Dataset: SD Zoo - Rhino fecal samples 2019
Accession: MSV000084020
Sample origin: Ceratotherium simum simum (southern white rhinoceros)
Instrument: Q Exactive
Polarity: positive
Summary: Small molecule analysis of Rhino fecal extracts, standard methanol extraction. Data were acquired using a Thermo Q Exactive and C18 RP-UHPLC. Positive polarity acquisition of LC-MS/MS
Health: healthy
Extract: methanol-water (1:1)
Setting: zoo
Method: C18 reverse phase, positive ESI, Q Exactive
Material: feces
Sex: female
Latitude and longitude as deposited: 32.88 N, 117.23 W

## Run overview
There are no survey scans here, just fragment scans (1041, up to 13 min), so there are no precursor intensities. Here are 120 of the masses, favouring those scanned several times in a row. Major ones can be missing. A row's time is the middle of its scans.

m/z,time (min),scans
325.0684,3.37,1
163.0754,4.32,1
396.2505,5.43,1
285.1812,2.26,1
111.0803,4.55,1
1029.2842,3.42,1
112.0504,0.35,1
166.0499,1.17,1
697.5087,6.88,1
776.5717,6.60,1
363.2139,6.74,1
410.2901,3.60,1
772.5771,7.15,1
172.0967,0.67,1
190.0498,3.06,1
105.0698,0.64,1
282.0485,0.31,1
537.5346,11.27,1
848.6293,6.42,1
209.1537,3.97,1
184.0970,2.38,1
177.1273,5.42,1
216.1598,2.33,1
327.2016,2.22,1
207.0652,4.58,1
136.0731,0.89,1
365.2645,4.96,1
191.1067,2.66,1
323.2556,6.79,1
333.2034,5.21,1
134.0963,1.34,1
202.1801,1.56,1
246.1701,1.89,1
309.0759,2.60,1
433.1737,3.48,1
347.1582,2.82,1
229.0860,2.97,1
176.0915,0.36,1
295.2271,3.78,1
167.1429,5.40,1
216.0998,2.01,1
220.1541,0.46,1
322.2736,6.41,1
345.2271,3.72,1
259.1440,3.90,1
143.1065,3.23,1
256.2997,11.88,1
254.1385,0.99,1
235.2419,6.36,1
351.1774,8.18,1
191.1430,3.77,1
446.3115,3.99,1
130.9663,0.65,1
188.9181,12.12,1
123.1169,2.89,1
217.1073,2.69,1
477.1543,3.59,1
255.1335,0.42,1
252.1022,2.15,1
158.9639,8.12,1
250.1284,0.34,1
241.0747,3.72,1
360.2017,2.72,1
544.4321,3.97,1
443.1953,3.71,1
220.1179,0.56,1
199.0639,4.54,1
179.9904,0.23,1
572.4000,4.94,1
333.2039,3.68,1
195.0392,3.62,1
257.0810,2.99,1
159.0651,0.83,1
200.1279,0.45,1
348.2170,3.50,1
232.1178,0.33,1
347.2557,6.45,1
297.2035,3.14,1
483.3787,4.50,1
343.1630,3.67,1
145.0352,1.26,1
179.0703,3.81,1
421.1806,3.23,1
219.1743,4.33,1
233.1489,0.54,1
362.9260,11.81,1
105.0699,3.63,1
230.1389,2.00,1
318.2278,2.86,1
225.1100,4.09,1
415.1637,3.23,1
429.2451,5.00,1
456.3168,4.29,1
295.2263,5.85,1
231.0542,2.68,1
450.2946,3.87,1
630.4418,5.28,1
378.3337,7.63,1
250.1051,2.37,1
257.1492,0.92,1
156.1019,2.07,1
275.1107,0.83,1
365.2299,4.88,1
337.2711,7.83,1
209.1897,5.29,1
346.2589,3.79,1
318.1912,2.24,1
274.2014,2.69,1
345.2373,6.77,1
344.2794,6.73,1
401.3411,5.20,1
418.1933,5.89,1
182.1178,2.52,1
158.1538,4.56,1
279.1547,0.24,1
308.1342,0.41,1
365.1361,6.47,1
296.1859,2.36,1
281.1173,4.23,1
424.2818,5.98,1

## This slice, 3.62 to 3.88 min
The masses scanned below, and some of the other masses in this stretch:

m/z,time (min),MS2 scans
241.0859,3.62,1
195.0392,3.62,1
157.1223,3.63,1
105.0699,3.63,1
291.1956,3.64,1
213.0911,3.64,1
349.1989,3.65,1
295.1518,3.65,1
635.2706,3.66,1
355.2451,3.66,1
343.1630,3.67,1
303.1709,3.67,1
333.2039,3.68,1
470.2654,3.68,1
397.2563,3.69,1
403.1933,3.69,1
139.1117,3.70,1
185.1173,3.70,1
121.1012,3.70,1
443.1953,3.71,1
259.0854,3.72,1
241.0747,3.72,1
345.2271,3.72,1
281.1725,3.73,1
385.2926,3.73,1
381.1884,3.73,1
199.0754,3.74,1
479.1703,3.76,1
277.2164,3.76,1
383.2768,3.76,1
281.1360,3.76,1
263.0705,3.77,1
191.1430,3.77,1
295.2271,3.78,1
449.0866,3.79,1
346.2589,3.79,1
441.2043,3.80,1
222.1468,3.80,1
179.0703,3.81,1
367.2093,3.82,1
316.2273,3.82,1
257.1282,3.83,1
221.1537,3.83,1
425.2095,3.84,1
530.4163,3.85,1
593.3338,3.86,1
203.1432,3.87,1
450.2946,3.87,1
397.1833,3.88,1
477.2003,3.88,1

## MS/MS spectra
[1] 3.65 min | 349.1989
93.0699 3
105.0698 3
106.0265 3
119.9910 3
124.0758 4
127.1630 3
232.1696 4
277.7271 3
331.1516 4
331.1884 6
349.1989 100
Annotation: Ion formula C18H30NaO5+; adduct and structure open. This ion alone may not settle the call.

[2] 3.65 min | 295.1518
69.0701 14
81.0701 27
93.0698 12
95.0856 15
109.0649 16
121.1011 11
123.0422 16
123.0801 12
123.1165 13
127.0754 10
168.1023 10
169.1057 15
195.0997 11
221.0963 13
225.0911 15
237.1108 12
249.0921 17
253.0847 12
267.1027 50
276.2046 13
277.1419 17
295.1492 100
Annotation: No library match. No formula scored well. Losses from the precursor: H2O to 277.1419. Low-mass fragments fit 127.0754 C7H11O2+, 123.1165 C9H15+, 123.0801 C8H11O+, 121.1011 C9H13+, 109.0649 C7H9O+, 95.0856 C7H11+, 93.0698 C7H9+, 81.0701 C6H9+, 69.0701 C5H9+.

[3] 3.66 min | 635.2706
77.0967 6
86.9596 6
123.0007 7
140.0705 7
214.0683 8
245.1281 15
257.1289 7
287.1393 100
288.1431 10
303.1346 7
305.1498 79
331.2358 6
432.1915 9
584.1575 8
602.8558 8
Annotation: Ion C33H39N4O9+, likely [M+H]+ of C33H38N4O9; structure open. This scan alone may not settle the call. Confidence 0.71.
Fragment ions:
140.0705 C7H10NO2+
245.1281 C14H17N2O2+
257.1289 C15H17N2O2+
287.1393 C16H19N2O3+
303.1346 C16H19N2O4+
305.1498 C16H21N2O4+
432.1915 C25H26N3O4+

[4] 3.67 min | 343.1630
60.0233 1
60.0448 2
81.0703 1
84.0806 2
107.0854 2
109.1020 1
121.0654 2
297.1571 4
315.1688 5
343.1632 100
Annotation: Tentative composition C17H24N2NaO4+. Confidence 0.63.
Fragment ions:
60.0448 C2H6NO+
81.0703 C6H9+
84.0806 C5H10N+
107.0854 C8H11+
109.1020 C8H13+
121.0654 C8H9O+
297.1571 C16H22N2NaO2+ (loss of CH2O2)
315.1688 C16H24N2NaO3+ (loss of CO)
343.1632 precursor

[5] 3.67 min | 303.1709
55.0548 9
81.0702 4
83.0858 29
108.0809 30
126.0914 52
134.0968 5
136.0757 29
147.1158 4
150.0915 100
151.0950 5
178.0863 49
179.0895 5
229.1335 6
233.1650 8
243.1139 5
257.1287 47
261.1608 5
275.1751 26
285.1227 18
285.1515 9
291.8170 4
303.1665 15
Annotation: Ion formula C17H23N2O3+; adduct and structure open. Confidence 0.99.
Fragment ions:
55.0548 C4H7+
81.0702 C6H9+
83.0858 C6H11+
108.0809 C7H10N+ (loss of C10H13NO3)
126.0914 C7H12NO+ (loss of C10H11NO2)
134.0968 C9H12N+ (loss of C8H11NO3)
136.0757 C8H10NO+ (loss of C9H13NO2)
150.0915 C9H12NO+ (loss of C8H11NO2)
178.0863 C10H12NO2+ (loss of C7H11NO)
229.1335 C14H17N2O+ (loss of C3H6O2)
233.1650 C14H21N2O+ (loss of C3H2O2)
257.1287 C15H17N2O2+ (loss of C2H6O)
261.1608 C15H21N2O2+ (loss of C2H2O)
275.1751 C16H23N2O2+ (loss of CO)

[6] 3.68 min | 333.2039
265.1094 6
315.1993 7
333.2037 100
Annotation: Tentative composition C18H30NaO4+. This scan alone may not settle the call.

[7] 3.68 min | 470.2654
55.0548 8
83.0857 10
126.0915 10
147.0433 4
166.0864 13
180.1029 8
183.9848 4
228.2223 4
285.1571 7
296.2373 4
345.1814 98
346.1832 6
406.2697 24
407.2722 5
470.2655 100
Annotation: Tentative composition C26H36N3O5+. Possibly formed in the source. Confidence 0.75.
Fragment ions:
55.0548 C4H7+
83.0857 C6H11+
126.0915 C7H12NO+
147.0433 C9H7O2+
166.0864 C9H12NO2+
180.1029 C10H14NO2+
296.2373 C21H30N+ (loss of C5H6N2O5)
345.1814 C19H25N2O4+ (loss of C7H11NO)
470.2655 precursor

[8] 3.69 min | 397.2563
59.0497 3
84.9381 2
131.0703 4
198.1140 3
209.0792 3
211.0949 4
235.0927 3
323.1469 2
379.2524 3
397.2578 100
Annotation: Tentative composition C20H38NaO6+. This scan alone may not settle the call. Confidence 0.78.
Fragment ions:
59.0497 C3H7O+
131.0703 C6H11O3+
209.0792 C9H14NaO4+ (loss of C11H24O2)
211.0949 C9H16NaO4+ (loss of C11H22O2)
397.2578 precursor

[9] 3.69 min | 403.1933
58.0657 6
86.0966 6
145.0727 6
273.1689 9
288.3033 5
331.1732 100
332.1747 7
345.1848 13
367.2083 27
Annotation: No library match. No formula scored well. Low-mass fragments fit 86.0966 C5H12N+, 58.0657 C3H8N+.

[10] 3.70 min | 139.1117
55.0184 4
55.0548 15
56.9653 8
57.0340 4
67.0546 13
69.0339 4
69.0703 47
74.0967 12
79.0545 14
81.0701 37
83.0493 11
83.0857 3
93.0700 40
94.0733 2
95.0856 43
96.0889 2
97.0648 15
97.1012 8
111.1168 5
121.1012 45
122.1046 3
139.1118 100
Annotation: Ion formula C9H15O+; adduct and structure open. Confidence 1.00.
Fragment ions:
55.0184 C3H3O+ (loss of C6H12)
55.0548 C4H7+ (loss of C5H8O)
57.0340 C3H5O+ (loss of C6H10)
67.0546 C5H7+ (loss of C4H8O)
69.0339 C4H5O+ (loss of C5H10)
69.0703 C5H9+ (loss of C4H6O)
79.0545 C6H7+ (loss of C3H8O)
81.0701 C6H9+ (loss of C3H6O)
83.0493 C5H7O+ (loss of C4H8)
83.0857 C6H11+ (loss of C3H4O)
93.0700 C7H9+ (loss of C2H6O)
95.0856 C7H11+ (loss of C2H4O)
97.0648 C6H9O+ (loss of C3H6)
97.1012 C7H13+ (loss of C2H2O)
111.1168 C8H15+ (loss of CO)
121.1012 C9H13+ (loss of H2O)
139.1118 precursor

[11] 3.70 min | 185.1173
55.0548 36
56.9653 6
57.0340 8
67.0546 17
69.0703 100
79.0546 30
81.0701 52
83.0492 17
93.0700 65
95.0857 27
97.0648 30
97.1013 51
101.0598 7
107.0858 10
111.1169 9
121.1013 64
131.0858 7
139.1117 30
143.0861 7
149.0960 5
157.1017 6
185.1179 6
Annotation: Ion C10H17O3+, likely [M+H]+ of C10H16O3; structure open. Confidence 0.80.
Fragment ions:
55.0548 C4H7+ (loss of C6H10O3)
57.0340 C3H5O+ (loss of C7H12O2)
67.0546 C5H7+ (loss of C5H10O3)
69.0703 C5H9+ (loss of C5H8O3)
79.0546 C6H7+ (loss of C4H10O3)
81.0701 C6H9+ (loss of C4H8O3)
83.0492 C5H7O+ (loss of C5H10O2)
93.0700 C7H9+ (loss of C3H8O3)
95.0857 C7H11+ (loss of C3H6O3)
97.0648 C6H9O+ (loss of C4H8O2)
97.1013 C7H13+ (loss of C3H4O3)
101.0598 C5H9O2+ (loss of C5H8O)
107.0858 C8H11+ (loss of C2H6O3)
111.1169 C8H15+ (loss of C2H2O3)
121.1013 C9H13+ (loss of CH2O2 + H2O)
131.0858 C10H11+ (loss of 3 H2O)
139.1117 C9H15O+ (loss of CH2O2)
149.0960 C10H13O+ (loss of 2 H2O)
185.1179 precursor
Ranked candidates:
Sebacic acid, O=C(O)CCCCCCCCC(=O)O as [M+H-H2O]+ (18%)
oxacycloundecane-2,11-dione, O=C1CCCCCCCCC(=O)O1 as [M+H]+ (3%)
something else (79%)

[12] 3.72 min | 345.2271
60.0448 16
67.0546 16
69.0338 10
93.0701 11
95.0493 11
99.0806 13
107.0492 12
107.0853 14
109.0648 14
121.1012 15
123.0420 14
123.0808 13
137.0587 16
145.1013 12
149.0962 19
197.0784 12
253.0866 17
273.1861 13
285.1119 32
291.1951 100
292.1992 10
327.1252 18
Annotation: Ion C18H33O6+, likely [M+H]+ of C18H32O6; structure open. Confidence 0.84.
Fragment ions:
67.0546 C5H7+
69.0338 C4H5O+
93.0701 C7H9+
95.0493 C6H7O+
99.0806 C6H11O+
107.0492 C7H7O+
107.0853 C8H11+
109.0648 C7H9O+
121.1012 C9H13+
123.0808 C8H11O+
145.1013 C11H13+
149.0962 C10H13O+
291.1951 C18H27O3+ (loss of 3 H2O)
Ranked candidates for C18H32O6 [M+H]+:
delta14-9-PhytoF, CCC(O)C=CC(O)C1CC(O)C(CCCCCCCC(=O)O)O1 (7%)
FA 18:2+4O, CCC(O)C1CC(O)C(C=CC(O)CCCCCCCC(=O)O)O1 (5%)
delta14-10-PhytoF, CCC(O)C=CC1OC(C(O)CCCCCCCC(=O)O)CC1O (4%)
something else (84%)

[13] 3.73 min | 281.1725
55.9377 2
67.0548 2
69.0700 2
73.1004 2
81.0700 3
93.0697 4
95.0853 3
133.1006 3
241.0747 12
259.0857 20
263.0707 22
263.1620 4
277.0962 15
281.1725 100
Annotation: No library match. No formula scored well. Losses from the precursor: H2O to 263.1620. Low-mass fragments fit 95.0853 C7H11+, 81.0700 C6H9+, 69.0700 C5H9+, 67.0548 C5H7+.

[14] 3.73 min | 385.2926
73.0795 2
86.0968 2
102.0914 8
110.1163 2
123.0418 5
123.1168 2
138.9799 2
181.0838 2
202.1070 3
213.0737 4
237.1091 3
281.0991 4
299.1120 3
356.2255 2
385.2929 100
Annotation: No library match. No formula scored well. Low-mass fragments fit 123.1168 C9H15+, 102.0914 C5H12NO+, 86.0968 C5H12N+.

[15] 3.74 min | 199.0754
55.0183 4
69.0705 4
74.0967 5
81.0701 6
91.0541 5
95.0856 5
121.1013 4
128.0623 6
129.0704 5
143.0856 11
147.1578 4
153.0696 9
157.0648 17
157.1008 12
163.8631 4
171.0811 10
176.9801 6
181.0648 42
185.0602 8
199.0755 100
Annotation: Ion formula C13H11O2+; adduct and structure open. Confidence 1.00.
Fragment ions:
55.0183 C3H3O+ (loss of C10H8O)
91.0541 C7H7+ (loss of C6H4O2)
128.0623 C10H8+•
129.0704 C10H9+ (loss of C3H2O2)
143.0856 C11H11+ (loss of C2O2)
153.0696 C12H9+ (loss of CH2O2)
157.0648 C11H9O+ (loss of C2H2O)
171.0811 C12H11O+ (loss of CO)
181.0648 C13H9O+ (loss of H2O)
185.0602 C12H9O2+ (loss of CH2)
199.0755 precursor

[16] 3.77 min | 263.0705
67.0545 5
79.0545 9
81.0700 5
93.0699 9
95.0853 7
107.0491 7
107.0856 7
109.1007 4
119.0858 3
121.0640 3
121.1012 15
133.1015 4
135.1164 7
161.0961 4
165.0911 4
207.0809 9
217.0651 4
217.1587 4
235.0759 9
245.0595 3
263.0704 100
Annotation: Tentative composition C17H11O3+.

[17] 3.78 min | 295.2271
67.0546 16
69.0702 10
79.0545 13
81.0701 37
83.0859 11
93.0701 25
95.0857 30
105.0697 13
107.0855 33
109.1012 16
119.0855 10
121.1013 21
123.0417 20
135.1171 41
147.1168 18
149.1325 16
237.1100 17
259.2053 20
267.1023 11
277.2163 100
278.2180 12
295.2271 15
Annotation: Ion formula C18H31O3+; adduct and structure open. Confidence 1.00.
Fragment ions:
67.0546 C5H7+
69.0702 C5H9+
79.0545 C6H7+
81.0701 C6H9+
83.0859 C6H11+
93.0701 C7H9+
95.0857 C7H11+
105.0697 C8H9+ (loss of C10H22O3)
107.0855 C8H11+ (loss of C10H20O3)
109.1012 C8H13+ (loss of C10H18O3)
119.0855 C9H11+ (loss of C9H20O3)
121.1013 C9H13+ (loss of C9H18O3)
135.1171 C10H15+ (loss of C8H16O3)
147.1168 C11H15+ (loss of C7H16O3)
149.1325 C11H17+ (loss of C7H14O3)
259.2053 C18H27O+ (loss of 2 H2O)
277.2163 C18H29O2+ (loss of H2O)
295.2271 precursor

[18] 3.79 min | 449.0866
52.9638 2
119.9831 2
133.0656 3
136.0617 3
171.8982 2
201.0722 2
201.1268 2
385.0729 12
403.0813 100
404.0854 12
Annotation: Tentative composition C24H17O9+. This scan alone may not settle the call. Confidence 0.73.
Fragment ions:
403.0813 C23H15O7+ (loss of CH2O2)

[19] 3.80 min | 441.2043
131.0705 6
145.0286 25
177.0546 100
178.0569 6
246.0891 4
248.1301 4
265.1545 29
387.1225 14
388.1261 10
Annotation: Ion C24H29N2O6+, likely [M+H]+ of C24H28N2O6; structure open. Confidence 0.96.
Fragment ions:
131.0705 C6H11O3+
145.0286 C9H5O2+
177.0546 C10H9O3+
265.1545 C14H21N2O3+ (loss of C10H8O3)

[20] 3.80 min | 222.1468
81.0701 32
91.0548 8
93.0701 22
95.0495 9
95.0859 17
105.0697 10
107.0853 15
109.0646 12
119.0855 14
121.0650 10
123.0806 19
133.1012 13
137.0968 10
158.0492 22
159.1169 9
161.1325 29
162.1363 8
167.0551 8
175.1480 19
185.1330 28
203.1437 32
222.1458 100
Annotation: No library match. No formula scored well. Low-mass fragments fit 119.0855 C9H11+, 109.0646 C7H9O+, 107.0853 C8H11+, 105.0697 C8H9+, 95.0859 C7H11+, 81.0701 C6H9+.

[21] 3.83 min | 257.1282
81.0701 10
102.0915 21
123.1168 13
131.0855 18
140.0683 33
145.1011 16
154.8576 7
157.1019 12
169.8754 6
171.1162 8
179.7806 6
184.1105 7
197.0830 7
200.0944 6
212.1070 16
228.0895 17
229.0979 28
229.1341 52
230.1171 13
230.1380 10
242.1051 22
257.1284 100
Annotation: Ion formula C15H17N2O2+; adduct and structure open. Confidence 0.91.
Fragment ions:
81.0701 C6H9+ (loss of C9H8N2O2)
102.0915 C5H12NO+ (loss of C10H5NO)
131.0855 C10H11+ (loss of C5H6N2O2)
145.1011 C11H13+ (loss of C4H4N2O2)
157.1019 C12H13+ (loss of C3H4N2O2)
171.1162 C13H15+ (loss of C2H2N2O2)
197.0830 C13H11NO+•
200.0944 C12H12N2O+•
212.1070 C14H14NO+ (loss of CH3NO)
228.0895 C13H12N2O2+•
229.0979 C13H13N2O2+ (loss of C2H4)
229.1341 C14H17N2O+ (loss of CO)
230.1171 C14H16NO2+ (loss of HCN)
242.1051 C14H14N2O2+•
257.1284 precursor

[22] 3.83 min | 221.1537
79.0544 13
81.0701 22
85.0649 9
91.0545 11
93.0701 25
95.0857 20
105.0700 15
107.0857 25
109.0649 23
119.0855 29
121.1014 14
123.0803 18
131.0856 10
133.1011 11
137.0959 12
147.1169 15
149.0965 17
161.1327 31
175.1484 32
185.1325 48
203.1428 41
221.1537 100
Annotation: Ion formula C14H21O2+; adduct and structure open. Confidence 0.99.
Fragment ions:
79.0544 C6H7+ (loss of C8H14O2)
81.0701 C6H9+ (loss of C8H12O2)
85.0649 C5H9O+ (loss of C9H12O)
91.0545 C7H7+ (loss of C7H14O2)
93.0701 C7H9+ (loss of C7H12O2)
95.0857 C7H11+ (loss of C7H10O2)
105.0700 C8H9+ (loss of C6H12O2)
107.0857 C8H11+ (loss of C6H10O2)
109.0649 C7H9O+ (loss of C7H12O)
119.0855 C9H11+ (loss of C5H10O2)
121.1014 C9H13+ (loss of C5H8O2)
123.0803 C8H11O+ (loss of C6H10O)
131.0856 C10H11+ (loss of C4H10O2)
133.1011 C10H13+ (loss of C4H8O2)
137.0959 C9H13O+ (loss of C5H8O)
147.1169 C11H15+ (loss of C3H6O2)
149.0965 C10H13O+ (loss of C4H8O)
161.1327 C12H17+ (loss of C2H4O2)
175.1484 C13H19+ (loss of CH2O2)
185.1325 C14H17+ (loss of 2 H2O)
203.1428 C14H19O+ (loss of H2O)
221.1537 precursor

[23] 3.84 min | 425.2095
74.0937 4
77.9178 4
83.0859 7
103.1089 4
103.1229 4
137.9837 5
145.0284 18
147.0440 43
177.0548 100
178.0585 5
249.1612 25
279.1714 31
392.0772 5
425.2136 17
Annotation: Ion C24H29N2O5+, likely [M+H]+ of C24H28N2O5; structure open. Confidence 0.99. Class: Cinnamic acids and derivatives.
Fragment ions:
83.0859 C6H11+
103.1229 C5H15N2+
145.0284 C9H5O2+
147.0440 C9H7O2+
177.0548 C10H9O3+
279.1714 C15H23N2O3+ (loss of C9H6O2)
Ranked candidates for C24H28N2O5 [M+H]+:
COc1cc(C=CC(=O)NCCCCCNC(=O)C=Cc2ccc(O)cc2)ccc1O (in silico) (22%)
something else (78%)

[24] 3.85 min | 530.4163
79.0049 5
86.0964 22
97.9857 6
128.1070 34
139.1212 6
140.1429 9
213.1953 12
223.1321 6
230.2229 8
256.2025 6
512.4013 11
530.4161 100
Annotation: Ion C28H56N3O6+, likely [M+H]+ of C28H55N3O6; structure open. This scan alone may not settle the call. Confidence 0.84.
Fragment ions:
79.0049 C4HNO+•
86.0964 C5H12N+
128.1070 C7H14NO+
140.1429 C9H18N+
213.1953 C12H25N2O+
223.1321 C13H19O3+
230.2229 C12H28N3O+
256.2025 C13H26N3O2+
530.4161 precursor

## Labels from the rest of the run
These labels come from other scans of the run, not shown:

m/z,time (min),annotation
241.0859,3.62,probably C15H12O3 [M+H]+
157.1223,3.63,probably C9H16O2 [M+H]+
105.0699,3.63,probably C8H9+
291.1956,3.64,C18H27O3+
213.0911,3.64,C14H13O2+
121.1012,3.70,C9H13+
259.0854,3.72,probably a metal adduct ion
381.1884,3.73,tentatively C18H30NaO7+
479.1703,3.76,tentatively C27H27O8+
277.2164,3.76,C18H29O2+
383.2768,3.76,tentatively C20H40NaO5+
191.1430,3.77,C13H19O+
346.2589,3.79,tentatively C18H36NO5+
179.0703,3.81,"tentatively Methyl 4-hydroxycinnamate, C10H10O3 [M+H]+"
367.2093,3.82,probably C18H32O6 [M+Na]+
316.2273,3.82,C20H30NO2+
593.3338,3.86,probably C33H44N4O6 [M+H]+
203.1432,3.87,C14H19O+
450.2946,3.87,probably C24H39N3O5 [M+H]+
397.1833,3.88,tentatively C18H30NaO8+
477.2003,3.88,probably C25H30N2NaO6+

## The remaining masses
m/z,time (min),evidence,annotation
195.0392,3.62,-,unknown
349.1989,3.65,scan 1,probably C18H30NaO5+
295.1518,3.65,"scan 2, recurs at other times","unknown (perhaps background, or a peak's tail)"
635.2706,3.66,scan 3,probably C33H38N4O9 [M+H]+
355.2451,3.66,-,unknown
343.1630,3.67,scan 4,tentatively C17H24N2NaO4+
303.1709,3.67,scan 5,C17H23N2O3+
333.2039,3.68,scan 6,tentatively C18H30NaO4+
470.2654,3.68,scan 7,tentatively C26H36N3O5+
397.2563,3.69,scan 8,tentatively C20H38NaO6+
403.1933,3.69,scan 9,unknown
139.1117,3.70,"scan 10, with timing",probably [M+H-H2O]+ of the molecule that gives 157.1223 (C9H16O2)
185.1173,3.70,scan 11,probably C10H16O3 [M+H]+
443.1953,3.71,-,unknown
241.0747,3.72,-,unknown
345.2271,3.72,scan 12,probably C18H32O6 [M+H]+
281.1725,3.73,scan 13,unknown
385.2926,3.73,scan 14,unknown
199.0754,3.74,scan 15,C13H11O2+
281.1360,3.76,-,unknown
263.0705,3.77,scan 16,tentatively C17H11O3+
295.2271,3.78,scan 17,C18H31O3+
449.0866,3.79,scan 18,tentatively C24H17O9+
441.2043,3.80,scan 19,probably C24H28N2O6 [M+H]+
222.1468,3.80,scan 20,unknown
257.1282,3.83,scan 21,C15H17N2O2+
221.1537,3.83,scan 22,C14H21O2+
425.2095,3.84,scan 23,probably C24H28N2O5 [M+H]+
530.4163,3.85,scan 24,probably C28H55N3O6 [M+H]+

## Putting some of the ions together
- At 3.63 min, 2 masses probably come from one molecule, C9H16O2: 157.1223 [M+H]+ and 139.1117 [M+H-H2O]+.